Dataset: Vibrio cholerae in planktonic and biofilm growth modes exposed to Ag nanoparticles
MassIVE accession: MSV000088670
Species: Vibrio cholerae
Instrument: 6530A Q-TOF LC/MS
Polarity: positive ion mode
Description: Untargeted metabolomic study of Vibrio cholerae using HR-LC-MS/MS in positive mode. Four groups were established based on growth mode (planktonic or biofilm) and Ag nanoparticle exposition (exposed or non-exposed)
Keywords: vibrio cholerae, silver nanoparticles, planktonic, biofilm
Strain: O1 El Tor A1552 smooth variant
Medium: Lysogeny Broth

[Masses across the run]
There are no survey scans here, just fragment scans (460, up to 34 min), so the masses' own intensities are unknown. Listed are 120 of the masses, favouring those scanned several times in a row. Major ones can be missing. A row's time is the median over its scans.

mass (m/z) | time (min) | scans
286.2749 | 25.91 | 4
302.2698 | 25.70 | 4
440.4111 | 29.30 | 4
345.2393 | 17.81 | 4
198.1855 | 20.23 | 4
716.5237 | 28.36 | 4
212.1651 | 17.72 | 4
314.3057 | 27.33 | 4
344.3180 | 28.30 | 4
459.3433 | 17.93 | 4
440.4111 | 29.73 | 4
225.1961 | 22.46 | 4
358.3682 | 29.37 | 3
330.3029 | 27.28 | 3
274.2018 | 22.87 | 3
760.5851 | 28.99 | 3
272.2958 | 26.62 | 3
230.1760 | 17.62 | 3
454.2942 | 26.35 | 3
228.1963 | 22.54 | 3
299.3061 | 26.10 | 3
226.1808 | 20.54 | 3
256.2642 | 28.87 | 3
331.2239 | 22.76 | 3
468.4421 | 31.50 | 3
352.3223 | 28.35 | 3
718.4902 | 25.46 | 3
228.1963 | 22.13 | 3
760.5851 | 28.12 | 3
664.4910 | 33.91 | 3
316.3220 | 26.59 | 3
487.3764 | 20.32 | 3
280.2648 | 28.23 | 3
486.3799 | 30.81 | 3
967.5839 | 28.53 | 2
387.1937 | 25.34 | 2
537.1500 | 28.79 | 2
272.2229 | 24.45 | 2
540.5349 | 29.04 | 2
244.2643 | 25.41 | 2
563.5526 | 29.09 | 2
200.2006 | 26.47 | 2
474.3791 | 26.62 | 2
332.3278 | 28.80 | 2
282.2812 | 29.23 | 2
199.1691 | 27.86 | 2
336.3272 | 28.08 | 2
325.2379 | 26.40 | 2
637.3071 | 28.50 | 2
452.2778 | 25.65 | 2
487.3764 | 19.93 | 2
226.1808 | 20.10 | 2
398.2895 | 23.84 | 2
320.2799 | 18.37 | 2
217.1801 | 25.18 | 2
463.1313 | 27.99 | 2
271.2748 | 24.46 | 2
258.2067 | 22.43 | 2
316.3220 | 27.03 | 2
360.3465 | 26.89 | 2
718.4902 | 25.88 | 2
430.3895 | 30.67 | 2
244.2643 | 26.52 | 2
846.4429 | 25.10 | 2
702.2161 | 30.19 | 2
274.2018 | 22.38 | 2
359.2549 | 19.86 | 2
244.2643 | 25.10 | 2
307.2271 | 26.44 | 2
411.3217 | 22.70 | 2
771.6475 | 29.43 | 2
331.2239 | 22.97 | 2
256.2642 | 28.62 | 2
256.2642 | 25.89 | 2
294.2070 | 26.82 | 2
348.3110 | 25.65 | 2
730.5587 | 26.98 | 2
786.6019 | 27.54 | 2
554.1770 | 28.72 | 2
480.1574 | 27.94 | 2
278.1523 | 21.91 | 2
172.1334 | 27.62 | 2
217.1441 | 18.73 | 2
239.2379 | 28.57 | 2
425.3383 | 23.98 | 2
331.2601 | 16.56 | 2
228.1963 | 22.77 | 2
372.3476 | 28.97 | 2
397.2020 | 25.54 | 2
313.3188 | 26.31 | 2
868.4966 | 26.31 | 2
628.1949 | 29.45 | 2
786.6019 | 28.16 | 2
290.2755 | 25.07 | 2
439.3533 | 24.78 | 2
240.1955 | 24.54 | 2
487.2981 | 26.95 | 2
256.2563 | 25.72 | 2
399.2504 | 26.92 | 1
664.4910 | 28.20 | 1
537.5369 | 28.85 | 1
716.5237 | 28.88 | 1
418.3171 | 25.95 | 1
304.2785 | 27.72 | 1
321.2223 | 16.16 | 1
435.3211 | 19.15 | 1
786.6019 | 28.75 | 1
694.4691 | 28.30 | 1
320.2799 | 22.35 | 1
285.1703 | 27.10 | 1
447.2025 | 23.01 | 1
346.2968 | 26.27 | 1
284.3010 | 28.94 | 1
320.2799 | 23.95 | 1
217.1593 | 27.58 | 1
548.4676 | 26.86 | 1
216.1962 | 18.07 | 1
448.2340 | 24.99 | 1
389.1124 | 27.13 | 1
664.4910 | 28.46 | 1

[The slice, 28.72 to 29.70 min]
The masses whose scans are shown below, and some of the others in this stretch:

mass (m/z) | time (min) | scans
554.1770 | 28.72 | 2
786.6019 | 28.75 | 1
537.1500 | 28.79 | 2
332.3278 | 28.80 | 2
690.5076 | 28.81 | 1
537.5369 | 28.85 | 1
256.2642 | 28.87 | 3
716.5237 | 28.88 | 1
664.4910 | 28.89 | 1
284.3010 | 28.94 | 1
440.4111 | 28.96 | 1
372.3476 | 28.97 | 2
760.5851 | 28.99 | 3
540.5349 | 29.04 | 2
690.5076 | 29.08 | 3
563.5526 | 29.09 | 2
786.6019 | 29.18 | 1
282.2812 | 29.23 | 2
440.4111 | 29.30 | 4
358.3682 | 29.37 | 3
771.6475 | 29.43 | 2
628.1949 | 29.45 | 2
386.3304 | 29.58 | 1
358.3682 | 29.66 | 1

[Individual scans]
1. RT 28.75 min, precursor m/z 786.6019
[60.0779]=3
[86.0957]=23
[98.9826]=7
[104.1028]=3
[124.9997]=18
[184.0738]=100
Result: Lipid: PC 36:2 (C44H84NO8P, [M+H]+).

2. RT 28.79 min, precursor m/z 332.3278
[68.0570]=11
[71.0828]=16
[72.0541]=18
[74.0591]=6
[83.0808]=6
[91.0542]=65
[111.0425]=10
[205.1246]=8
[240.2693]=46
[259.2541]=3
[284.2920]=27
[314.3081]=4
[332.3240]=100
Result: Low-mass fragments fit 91.0542 C7H7+, 74.0591 C3H8NO+. Commonly read as 91.0542 (benzyl or tropylium), though other structures fit.

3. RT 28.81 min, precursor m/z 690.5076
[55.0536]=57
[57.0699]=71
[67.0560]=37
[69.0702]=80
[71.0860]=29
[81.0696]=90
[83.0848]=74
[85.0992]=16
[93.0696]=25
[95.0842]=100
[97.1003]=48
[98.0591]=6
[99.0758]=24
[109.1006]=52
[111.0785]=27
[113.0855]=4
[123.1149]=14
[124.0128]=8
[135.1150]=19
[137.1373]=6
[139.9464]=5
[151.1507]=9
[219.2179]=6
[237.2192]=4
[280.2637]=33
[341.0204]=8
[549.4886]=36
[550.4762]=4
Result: [M+H]+ of PE 32:1, C37H72NO8P (rule-based lipid annotation). Only the total of carbons and double bonds is known.

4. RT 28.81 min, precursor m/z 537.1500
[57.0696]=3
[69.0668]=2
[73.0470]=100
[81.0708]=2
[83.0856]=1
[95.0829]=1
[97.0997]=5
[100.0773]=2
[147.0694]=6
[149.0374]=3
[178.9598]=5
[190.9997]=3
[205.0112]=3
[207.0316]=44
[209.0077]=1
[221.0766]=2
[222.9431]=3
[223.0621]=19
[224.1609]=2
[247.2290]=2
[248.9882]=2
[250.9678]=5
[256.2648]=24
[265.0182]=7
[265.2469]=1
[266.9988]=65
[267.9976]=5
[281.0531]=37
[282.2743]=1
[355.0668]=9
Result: Likely siloxane background ion.

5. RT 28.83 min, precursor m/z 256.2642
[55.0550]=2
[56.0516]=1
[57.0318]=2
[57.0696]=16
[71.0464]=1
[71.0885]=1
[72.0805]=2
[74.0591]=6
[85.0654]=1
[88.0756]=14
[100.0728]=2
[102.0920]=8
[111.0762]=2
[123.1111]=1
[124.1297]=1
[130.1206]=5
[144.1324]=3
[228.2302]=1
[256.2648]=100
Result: Ion formula C16H34NO+; adduct and structure open. Likely class: Fatty Acyls. Possibly formed in the source.

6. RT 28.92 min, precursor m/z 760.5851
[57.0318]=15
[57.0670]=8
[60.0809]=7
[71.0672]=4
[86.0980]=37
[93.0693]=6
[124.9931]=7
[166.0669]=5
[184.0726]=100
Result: Fragments are those of a phosphatidylcholine. Mass fits PC 34:1, C42H82NO8P, as [M+H]+.

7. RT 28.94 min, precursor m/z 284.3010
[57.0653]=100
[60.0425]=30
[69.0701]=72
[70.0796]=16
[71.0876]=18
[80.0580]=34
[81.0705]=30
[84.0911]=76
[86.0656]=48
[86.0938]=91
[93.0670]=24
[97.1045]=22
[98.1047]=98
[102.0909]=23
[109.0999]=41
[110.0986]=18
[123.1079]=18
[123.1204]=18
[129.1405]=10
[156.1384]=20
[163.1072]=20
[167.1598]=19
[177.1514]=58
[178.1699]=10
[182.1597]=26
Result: Low-mass fragments fit 81.0705 C6H9+, 69.0701 C5H9+.

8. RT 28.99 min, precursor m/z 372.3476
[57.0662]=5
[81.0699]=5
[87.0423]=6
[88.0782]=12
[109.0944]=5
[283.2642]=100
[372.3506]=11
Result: Ion formula C22H46NO3+; adduct and structure open.

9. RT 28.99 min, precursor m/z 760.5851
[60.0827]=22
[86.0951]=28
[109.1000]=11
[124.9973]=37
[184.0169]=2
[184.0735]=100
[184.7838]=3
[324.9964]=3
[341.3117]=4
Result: PC 34:1, C42H82NO8P, [M+H]+; phosphatidylcholine by its class-specific fragments.

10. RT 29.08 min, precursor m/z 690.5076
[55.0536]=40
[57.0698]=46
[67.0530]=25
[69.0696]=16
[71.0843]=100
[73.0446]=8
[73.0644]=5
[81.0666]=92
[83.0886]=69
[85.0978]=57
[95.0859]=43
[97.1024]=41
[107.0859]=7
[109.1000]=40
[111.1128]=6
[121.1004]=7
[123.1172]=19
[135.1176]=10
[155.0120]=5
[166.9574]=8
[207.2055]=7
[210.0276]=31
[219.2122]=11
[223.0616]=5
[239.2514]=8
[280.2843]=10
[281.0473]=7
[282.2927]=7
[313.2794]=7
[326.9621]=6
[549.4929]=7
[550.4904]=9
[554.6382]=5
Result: Ion formula C37H73NO8P+; adduct and structure open. Likely class: Glycerophospholipids.

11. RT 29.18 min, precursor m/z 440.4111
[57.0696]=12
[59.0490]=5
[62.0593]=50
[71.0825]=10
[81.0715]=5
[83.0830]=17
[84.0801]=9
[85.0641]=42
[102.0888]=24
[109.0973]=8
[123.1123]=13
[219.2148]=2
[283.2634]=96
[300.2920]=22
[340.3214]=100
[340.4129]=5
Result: C27H54NO3+; most likely C27H53NO3 as [M+H]+. No structure assigned. Likely class: Fatty Acyls.
Candidates for C27H53NO3 [M+H]+, with the chance of each: 20% CCCCCCCCCCCCCCCC(=O)OCCN1C(C)(C)CC(O)CC1(C)C (in silico) | 80% none of these

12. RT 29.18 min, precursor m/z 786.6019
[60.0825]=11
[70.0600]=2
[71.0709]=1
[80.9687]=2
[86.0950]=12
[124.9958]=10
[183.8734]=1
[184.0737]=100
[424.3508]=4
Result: Level 3: PC 36:2 | C44H84NO8P | [M+H]+.

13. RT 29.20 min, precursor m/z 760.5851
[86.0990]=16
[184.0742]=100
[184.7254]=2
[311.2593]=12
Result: C42H83NO8P+; most likely C42H82NO8P as [M+H]+. No structure assigned. Likely class: Glycerophospholipids.

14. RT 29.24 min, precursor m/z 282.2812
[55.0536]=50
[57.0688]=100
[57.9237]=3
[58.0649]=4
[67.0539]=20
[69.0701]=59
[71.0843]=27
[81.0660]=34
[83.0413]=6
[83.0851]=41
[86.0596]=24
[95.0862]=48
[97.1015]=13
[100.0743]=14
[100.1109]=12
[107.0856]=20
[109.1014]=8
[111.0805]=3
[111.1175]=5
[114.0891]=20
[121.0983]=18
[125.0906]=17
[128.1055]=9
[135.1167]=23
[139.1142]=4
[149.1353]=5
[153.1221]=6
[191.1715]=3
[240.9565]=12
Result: Ion formula C18H36NO+; adduct and structure open.

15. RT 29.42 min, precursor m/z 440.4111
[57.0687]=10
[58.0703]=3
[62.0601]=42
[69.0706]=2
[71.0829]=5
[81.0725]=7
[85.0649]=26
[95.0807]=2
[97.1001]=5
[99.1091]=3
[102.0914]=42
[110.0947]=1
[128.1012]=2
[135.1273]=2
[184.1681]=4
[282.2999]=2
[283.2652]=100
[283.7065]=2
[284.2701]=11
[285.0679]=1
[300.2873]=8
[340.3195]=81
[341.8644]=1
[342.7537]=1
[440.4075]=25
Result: C27H54NO3+; most likely C27H53NO3 as [M+H]+. No structure assigned. Likely class: Fatty Acyls.
Candidates for C27H53NO3 [M+H]+, with the chance of each: 20% CCCCCCCCCCCCCCCC(=O)OCCN1C(C)(C)CC(O)CC1(C)C (in silico) | 80% none of these

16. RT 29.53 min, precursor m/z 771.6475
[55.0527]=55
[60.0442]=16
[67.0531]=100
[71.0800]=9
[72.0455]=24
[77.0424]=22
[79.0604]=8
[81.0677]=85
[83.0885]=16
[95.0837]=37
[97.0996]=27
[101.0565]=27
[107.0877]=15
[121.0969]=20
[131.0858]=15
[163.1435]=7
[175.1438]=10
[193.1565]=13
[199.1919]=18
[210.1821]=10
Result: Low-mass fragments fit 131.0858 C10H11+, 60.0442 C2H6NO+.

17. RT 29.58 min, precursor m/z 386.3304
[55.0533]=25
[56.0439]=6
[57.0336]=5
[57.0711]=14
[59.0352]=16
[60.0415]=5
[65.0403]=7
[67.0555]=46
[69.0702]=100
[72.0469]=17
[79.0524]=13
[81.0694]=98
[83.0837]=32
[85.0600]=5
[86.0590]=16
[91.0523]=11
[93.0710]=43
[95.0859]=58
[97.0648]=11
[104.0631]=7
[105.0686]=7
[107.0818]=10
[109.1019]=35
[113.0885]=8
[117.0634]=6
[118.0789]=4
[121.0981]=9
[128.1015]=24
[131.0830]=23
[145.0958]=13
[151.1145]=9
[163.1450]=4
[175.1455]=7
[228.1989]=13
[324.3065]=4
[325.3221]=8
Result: Best ion formula, uncertain: C22H44NO4+. A better scan would help confirm this.

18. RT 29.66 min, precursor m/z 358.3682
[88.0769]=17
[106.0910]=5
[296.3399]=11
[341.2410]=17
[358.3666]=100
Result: Best ion formula, uncertain: C22H48NO2+. A better scan would help confirm this.

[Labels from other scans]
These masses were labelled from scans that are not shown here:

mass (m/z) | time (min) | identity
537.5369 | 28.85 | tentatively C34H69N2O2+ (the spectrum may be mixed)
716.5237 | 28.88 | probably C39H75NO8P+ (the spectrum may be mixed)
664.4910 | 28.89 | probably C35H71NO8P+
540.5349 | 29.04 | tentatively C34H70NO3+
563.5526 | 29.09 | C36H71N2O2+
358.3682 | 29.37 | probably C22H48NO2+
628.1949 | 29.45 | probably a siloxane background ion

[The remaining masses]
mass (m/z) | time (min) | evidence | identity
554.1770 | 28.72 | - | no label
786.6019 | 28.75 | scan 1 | PC 36:2, C44H84NO8P [M+H]+
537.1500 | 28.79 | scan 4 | probably a siloxane background ion
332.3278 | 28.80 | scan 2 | no label
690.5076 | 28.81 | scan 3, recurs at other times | PE 32:1, C37H72NO8P [M+H]+ (perhaps background, or a peak's tail)
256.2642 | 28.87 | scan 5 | C16H34NO+
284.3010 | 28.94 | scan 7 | no label
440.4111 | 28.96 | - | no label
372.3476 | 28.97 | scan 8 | C22H46NO3+
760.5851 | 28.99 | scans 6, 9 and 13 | PC 34:1, C42H82NO8P [M+H]+
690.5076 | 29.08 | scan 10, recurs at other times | C37H73NO8P+ (perhaps background, or a peak's tail)
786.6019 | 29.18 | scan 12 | PC 36:2, C44H84NO8P [M+H]+
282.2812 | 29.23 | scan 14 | C18H36NO+
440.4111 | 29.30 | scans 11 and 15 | probably C27H53NO3 [M+H]+
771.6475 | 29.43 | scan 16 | no label
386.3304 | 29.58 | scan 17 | tentatively C22H44NO4+
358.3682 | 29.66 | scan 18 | tentatively C22H48NO2+